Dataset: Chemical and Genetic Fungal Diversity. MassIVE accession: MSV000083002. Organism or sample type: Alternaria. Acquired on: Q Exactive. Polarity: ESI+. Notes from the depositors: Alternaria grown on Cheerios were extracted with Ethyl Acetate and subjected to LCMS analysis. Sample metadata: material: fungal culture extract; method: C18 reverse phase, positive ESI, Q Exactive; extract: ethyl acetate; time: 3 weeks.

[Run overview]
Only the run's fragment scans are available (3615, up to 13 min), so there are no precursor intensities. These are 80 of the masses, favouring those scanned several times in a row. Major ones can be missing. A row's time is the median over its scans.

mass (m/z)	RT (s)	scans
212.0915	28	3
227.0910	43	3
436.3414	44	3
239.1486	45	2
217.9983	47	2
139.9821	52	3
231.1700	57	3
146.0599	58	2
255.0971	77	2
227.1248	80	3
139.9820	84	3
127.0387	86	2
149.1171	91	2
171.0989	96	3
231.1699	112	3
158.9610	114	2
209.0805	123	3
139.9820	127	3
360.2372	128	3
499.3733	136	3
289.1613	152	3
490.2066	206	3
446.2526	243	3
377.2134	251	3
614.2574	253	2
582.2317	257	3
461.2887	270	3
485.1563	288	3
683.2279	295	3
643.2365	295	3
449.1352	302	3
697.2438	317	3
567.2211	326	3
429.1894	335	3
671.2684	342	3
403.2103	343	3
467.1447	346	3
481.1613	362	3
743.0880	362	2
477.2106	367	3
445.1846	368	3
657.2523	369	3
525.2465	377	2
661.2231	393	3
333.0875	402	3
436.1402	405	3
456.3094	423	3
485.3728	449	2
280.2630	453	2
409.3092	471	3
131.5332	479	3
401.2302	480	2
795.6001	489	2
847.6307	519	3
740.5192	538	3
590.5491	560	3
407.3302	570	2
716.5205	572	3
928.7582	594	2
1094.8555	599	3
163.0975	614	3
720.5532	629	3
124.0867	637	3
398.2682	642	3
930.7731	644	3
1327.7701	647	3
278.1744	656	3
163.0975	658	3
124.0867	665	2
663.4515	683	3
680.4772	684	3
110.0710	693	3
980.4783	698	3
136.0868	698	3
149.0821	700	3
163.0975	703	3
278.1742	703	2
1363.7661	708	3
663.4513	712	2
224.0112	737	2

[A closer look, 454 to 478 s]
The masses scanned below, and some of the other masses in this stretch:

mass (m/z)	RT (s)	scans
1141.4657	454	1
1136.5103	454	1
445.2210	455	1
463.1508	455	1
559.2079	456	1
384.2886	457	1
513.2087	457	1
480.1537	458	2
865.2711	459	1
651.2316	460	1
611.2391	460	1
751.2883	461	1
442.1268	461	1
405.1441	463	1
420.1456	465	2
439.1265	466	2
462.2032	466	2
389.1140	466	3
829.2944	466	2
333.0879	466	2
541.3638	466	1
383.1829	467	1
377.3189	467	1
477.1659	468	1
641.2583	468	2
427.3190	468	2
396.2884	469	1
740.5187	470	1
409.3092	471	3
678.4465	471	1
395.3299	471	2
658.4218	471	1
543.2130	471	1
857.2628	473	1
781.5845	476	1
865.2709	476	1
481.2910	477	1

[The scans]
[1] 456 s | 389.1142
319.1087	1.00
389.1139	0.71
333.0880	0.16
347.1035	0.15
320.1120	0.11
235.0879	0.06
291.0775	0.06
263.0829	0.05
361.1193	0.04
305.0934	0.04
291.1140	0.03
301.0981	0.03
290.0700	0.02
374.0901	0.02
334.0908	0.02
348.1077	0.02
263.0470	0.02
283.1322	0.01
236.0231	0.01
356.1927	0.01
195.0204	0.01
Likely metal adduct ion. Estimated probability 0.74.

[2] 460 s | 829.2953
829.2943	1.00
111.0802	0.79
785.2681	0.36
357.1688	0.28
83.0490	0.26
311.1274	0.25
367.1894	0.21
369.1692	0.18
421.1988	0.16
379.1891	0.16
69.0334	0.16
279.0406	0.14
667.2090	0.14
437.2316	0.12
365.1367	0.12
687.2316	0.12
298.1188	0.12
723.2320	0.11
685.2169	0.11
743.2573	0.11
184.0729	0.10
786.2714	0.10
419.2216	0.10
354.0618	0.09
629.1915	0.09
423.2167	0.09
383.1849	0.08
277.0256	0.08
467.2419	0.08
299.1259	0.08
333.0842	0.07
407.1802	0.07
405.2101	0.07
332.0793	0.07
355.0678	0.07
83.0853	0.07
By mass alone: 111.0802 C7H11O+, 83.0853 C6H11+, 83.0490 C5H7O+, 69.0334 C4H5O+. No confident formula. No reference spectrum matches.

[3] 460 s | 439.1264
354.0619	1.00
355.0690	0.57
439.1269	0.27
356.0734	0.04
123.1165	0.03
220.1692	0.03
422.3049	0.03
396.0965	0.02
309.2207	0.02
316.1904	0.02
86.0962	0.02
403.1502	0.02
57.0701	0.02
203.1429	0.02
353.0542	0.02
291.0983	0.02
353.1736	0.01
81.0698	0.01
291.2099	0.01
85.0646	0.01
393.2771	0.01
Tentative composition C23H25ClNaO5+. Estimated probability 0.83.
Peak formulas, by exact mass: 439.1269: C23H25ClNaO5+ (precursor); 355.0690: C18H17ClNaO4+ (loss of C5H8O); 354.0619: C18H16ClNaO4+•

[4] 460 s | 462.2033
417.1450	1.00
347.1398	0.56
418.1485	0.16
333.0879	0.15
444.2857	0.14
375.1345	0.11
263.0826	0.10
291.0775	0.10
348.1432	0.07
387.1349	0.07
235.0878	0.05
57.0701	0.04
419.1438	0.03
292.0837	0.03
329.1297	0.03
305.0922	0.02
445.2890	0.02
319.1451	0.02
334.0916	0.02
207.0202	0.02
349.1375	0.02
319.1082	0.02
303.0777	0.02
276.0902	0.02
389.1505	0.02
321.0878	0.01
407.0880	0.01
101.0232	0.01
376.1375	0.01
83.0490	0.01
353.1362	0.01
Mass differences fit C2H7N to 417.1450. Candidate ion formulas, none certain: C24H33NO6P+, score 0.12. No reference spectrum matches.

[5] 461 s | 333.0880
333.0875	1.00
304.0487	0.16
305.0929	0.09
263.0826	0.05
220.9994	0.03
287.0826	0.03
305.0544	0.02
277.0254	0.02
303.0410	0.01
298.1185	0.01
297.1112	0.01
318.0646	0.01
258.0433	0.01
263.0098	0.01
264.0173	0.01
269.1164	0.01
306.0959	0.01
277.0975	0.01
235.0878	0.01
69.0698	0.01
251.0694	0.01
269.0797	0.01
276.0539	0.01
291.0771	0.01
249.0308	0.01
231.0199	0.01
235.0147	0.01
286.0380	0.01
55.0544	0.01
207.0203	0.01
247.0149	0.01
Likely metal adduct ion. Estimated probability 0.68.

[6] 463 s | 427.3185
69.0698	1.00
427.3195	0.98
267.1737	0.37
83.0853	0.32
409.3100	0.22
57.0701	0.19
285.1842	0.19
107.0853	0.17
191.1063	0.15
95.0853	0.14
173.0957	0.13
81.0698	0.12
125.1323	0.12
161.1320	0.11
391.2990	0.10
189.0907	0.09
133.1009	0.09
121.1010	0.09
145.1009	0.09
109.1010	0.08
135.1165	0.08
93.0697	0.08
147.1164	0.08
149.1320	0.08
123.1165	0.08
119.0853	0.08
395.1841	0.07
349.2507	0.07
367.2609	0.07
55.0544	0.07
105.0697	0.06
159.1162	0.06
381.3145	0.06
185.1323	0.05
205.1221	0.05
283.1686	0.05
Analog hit: Ergosterol peroxide | CC(C)C(C)C=CC(C)C1CCC2C1(C)CCC1C23C=CC2(CC(O)CCC12C)OO3 | [M+H]+ | delta -2.0157 | -H2. (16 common, 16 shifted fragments) Formula C28H42O3, [M+H]+. The scaffold is a hypothesis.
Peak formulas, by exact mass: 427.3195: C28H43O3+ (precursor); 409.3100: C28H41O2+ (loss of H2O); 391.2990: C28H39O+ (loss of 2 H2O); 267.1737: C19H23O+ (loss of C9H20O2); 191.1063: C12H15O2+; 189.0907: C12H13O2+; 185.1323: C14H17+; 173.0957: C12H13O+; 161.1320: C12H17+; 159.1162: C12H15+; 149.1320: C11H17+; 147.1164: C11H15+; 145.1009: C11H13+; 135.1165: C10H15+; 133.1009: C10H13+; 123.1165: C9H15+; 121.1010: C9H13+; 119.0853: C9H11+; 109.1010: C8H13+; 107.0853: C8H11+; 105.0697: C8H9+; 95.0853: C7H11+; 93.0697: C7H9+; 83.0853: C6H11+; 81.0698: C6H9+; 69.0698: C5H9+; 57.0701: C4H9+; 55.0544: C4H7+

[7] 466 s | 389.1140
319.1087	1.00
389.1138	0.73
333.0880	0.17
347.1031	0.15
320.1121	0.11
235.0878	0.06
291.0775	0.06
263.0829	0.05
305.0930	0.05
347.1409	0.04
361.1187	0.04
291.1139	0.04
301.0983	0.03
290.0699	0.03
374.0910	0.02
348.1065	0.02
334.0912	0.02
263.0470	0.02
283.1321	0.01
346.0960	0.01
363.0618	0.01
Likely metal adduct ion. Estimated probability 0.74.

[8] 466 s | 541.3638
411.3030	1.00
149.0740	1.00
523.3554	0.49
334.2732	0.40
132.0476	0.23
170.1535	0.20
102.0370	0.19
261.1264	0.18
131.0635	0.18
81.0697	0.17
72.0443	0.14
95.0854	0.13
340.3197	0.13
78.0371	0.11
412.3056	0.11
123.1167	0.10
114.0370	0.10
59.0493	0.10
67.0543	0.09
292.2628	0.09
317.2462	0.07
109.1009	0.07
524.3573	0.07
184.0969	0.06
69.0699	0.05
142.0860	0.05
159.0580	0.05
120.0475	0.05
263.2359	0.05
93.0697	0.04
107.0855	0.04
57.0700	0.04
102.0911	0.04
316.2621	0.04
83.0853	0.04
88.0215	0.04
Ion C29H53N2O5S+, likely [M+H]+ of C29H52N2O5S; structure open. Estimated probability 0.93.
Peak formulas, by exact mass: 523.3554: C29H51N2O4S+ (loss of H2O); 411.3030: C23H43N2O2S+ (loss of C6H10O3); 340.3197: C21H42NO2+; 334.2732: C21H36NO2+; 317.2462: C21H33O2+; 292.2628: C19H34NO+; 263.2359: C18H31O+; 184.0969: C9H14NO3+; 170.1535: C10H20NO+; 159.0580: C6H11N2OS+; 149.0740: C5H13N2OS+; 142.0860: C7H12NO2+; 132.0476: C5H10NOS+; 131.0635: C5H11N2S+; 123.1167: C9H15+; 120.0475: C4H10NOS+; 114.0370: C5H8NS+; 109.1009: C8H13+; 107.0855: C8H11+; 102.0911: C5H12NO+; 102.0370: C4H8NS+; 95.0854: C7H11+; 93.0697: C7H9+; 81.0697: C6H9+; 78.0371: C2H8NS+; 72.0443: C3H6NO+; 69.0699: C5H9+; 67.0543: C5H7+; 59.0493: C3H7O+; 57.0700: C4H9+
Possible structures for C29H52N2O5S [M+H]+ (probability): 0.21 CCCCCC=CCC=CCCCCCCCC(=O)SCCNC(=O)CCNC(=O)C(O)C(C)(C)CO (in silico); 0.79 none of these

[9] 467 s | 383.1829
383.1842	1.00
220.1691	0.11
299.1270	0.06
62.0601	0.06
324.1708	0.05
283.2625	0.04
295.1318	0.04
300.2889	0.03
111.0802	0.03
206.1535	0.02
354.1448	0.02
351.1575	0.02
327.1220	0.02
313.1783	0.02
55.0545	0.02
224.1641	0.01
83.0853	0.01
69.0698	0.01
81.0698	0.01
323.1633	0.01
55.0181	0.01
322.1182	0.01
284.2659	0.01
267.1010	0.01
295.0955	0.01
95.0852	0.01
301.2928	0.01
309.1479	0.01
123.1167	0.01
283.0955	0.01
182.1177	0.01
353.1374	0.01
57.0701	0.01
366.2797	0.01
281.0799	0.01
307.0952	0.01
Mass differences fit CH4O to 351.1575, C2H4O2 to 323.1633. By mass alone: 123.1167 C9H15+, 111.0802 C7H11O+, 95.0852 C7H11+, 83.0853 C6H11+, 81.0698 C6H9+, 69.0698 C5H9+, 62.0601 C2H8NO+, 57.0701 C4H9+, 55.0545 C4H7+, 55.0181 C3H3O+. No confident formula. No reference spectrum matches.

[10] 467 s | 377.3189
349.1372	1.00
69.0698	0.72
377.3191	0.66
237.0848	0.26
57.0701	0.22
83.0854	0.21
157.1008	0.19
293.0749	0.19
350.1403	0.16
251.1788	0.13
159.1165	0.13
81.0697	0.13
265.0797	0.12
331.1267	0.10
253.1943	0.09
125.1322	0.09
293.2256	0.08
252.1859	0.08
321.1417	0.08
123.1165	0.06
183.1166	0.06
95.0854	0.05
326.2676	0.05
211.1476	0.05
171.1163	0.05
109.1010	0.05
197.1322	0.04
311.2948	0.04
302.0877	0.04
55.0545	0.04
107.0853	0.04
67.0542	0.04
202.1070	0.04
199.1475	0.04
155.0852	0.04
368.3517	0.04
Tentative composition C28H41+.

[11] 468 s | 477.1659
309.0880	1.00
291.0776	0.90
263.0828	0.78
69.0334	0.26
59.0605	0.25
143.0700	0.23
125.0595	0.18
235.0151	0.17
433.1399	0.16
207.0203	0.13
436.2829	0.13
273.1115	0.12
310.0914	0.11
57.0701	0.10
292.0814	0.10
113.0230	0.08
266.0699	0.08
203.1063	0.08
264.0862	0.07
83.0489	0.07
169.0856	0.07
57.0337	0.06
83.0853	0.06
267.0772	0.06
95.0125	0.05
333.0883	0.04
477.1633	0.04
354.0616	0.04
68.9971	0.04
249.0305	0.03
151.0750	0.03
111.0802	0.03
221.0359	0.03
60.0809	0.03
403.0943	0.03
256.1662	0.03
By mass alone: 143.0700 C7H11O3+, 125.0595 C7H9O2+, 113.0230 C5H5O3+, 83.0853 C6H11+, 83.0489 C5H7O+, 69.0334 C4H5O+, 59.0605 C2H7N2+, 57.0701 C4H9+, 57.0337 C3H5O+. No confident formula. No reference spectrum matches.

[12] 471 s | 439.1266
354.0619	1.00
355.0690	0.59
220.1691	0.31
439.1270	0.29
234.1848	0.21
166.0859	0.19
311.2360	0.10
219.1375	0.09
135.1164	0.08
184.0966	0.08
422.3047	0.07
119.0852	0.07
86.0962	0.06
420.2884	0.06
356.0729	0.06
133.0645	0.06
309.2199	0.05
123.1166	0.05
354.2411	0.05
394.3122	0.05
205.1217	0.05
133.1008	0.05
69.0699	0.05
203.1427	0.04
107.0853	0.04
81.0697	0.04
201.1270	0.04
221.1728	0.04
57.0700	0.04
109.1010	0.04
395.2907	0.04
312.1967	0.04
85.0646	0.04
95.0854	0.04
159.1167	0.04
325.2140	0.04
Tentative composition C23H25ClNaO5+. This scan alone may not settle the call. Estimated probability 0.81.
Peak formulas, by exact mass: 439.1270: C23H25ClNaO5+ (precursor); 355.0690: C18H17ClNaO4+ (loss of C5H8O); 354.0619: C18H16ClNaO4+•; 219.1375: C14H19O2+; 205.1217: C13H17O2+; 203.1427: C14H19O+; 201.1270: C14H17O+; 135.1164: C10H15+; 133.1008: C10H13+; 133.0645: C9H9O+; 123.1166: C9H15+; 119.0852: C9H11+; 107.0853: C8H11+; 81.0697: C6H9+; 69.0699: C5H9+

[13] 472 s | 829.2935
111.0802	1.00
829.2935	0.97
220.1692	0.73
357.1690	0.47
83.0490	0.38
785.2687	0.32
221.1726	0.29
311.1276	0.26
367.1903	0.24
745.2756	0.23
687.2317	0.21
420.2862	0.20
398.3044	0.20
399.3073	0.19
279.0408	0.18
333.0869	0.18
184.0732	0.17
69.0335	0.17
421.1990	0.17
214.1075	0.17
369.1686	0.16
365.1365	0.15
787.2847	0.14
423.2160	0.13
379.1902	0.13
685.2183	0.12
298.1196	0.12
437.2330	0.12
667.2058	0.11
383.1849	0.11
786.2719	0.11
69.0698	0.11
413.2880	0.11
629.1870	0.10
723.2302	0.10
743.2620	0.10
Mass differences fit C2H2O to 787.2847. By mass alone: 111.0802 C7H11O+, 83.0490 C5H7O+, 69.0698 C5H9+, 69.0335 C4H5O+. No confident formula. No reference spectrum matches.

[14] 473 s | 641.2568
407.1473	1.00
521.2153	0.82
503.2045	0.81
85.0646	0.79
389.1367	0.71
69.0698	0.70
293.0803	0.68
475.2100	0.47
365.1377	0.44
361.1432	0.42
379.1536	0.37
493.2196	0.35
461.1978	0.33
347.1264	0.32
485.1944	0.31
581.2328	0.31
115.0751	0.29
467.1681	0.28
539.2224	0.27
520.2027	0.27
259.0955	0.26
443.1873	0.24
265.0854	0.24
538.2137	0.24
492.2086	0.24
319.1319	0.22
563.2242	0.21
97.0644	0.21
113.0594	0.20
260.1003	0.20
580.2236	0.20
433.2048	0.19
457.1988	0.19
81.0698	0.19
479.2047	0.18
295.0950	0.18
Ion C34H41O12+, likely [M+H]+ of C34H40O12; structure open. Estimated probability 0.91.
Peak formulas, by exact mass: 563.2242: C32H35O9+ (loss of C2H6O3); 521.2153: C30H33O8+ (loss of C4H8O4); 503.2045: C30H31O7+ (loss of C4H10O5); 493.2196: C29H33O7+ (loss of C5H8O5); 479.2047: C28H31O7+ (loss of C6H10O5); 475.2100: C29H31O6+ (loss of C5H10O6); 467.1681: C26H27O8+ (loss of C8H14O4); 457.1988: C29H29O5+ (loss of C5H12O7); 433.2048: C20H33O10+; 407.1473: C24H23O6+; 389.1367: C24H21O5+; 379.1536: C23H23O5+; 365.1377: C22H21O5+; 361.1432: C23H21O4+; 347.1264: C22H19O4+; 319.1319: C21H19O3+; 295.0950: C18H15O4+; 293.0803: C18H13O4+; 265.0854: C17H13O3+; 259.0955: C15H15O4+; 115.0751: C6H11O2+; 113.0594: C6H9O2+; 97.0644: C6H9O+; 85.0646: C5H9O+; 81.0698: C6H9+; 69.0698: C5H9+
Possible structures for C34H40O12 [M+H]+ (probability): 0.35 Cochliodone J, CC(=O)OC1(C)C(=O)C2=C(CC3(CCCC(C)O3)OC2)C(=C2C(=O)C(C)(OC(C)=O)C(=O)C3=C2CC2(CCCC(C)O2)OC3)C1=O; 0.03 CC(=O)OC1(C)C(=O)C2=COC(CCCC(C)O)=CC2=C(C2=C3CC4(CCCC(C)O4)OC=C3C(O)C(C)(OC(C)=O)C2=O)C1=O (in silico); 0.62 none of these

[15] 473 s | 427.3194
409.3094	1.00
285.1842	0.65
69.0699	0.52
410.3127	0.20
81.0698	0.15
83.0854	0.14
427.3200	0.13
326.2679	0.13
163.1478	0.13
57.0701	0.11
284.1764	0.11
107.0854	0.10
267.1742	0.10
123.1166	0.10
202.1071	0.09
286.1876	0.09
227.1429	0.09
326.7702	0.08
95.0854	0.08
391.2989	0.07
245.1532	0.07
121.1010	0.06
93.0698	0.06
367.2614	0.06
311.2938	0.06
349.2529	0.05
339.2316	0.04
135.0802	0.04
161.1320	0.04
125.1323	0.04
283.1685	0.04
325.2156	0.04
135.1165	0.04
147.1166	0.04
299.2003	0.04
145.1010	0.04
Ion formula C28H43O3+; adduct and structure open. This scan alone may not settle the call. Estimated probability 0.97.
Peak formulas, by exact mass: 427.3200: C28H43O3+ (precursor); 409.3094: C28H41O2+ (loss of H2O); 391.2989: C28H39O+ (loss of 2 H2O); 367.2614: C25H35O2+ (loss of C3H8O); 349.2529: C25H33O+; 339.2316: C23H31O2+ (loss of C5H12O); 311.2938: C20H39O2+ (loss of C8H4O); 285.1842: C19H25O2+ (loss of C9H18O); 284.1764: C19H24O2+•; 283.1685: C19H23O2+ (loss of C9H20O); 267.1742: C19H23O+ (loss of C9H20O2); 245.1532: C16H21O2+ (loss of C12H22O); 227.1429: C16H19O+; 163.1478: C12H19+; 161.1320: C12H17+; 135.0802: C9H11O+; 125.1323: C9H17+; 123.1166: C9H15+; 121.1010: C9H13+; 107.0854: C8H11+; 95.0854: C7H11+; 93.0698: C7H9+; 83.0854: C6H11+; 81.0698: C6H9+; 69.0699: C5H9+; 57.0701: C4H9+

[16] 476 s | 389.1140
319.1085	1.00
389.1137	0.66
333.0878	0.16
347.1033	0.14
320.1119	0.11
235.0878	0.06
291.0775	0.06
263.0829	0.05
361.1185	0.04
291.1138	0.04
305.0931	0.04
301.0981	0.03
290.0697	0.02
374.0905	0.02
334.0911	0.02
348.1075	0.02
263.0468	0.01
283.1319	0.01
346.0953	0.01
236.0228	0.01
Likely metal adduct ion. Estimated probability 0.74.

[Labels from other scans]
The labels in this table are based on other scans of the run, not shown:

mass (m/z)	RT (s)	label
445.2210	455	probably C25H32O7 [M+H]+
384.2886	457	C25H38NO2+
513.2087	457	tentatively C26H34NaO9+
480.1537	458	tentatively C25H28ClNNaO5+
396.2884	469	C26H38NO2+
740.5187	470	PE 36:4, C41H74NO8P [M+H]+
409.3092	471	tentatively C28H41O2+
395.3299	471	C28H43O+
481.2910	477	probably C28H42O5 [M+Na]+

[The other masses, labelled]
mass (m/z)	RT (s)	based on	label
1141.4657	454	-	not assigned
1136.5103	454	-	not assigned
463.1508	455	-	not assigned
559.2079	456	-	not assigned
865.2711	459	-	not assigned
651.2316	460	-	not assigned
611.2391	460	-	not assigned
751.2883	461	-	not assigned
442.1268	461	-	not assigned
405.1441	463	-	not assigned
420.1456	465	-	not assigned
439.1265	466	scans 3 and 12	tentatively C23H25ClNaO5+
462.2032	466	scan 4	not assigned
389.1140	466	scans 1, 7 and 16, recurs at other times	probably a metal adduct ion (perhaps background, or a peak's tail)
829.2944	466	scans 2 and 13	not assigned
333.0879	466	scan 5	probably a metal adduct ion
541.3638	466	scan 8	probably C29H52N2O5S [M+H]+
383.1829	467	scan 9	not assigned
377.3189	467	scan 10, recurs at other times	tentatively C28H41+ (perhaps background, or a peak's tail)
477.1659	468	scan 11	not assigned
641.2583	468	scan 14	probably C34H40O12 [M+H]+
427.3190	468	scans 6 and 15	probably C28H42O3 [M+H]+
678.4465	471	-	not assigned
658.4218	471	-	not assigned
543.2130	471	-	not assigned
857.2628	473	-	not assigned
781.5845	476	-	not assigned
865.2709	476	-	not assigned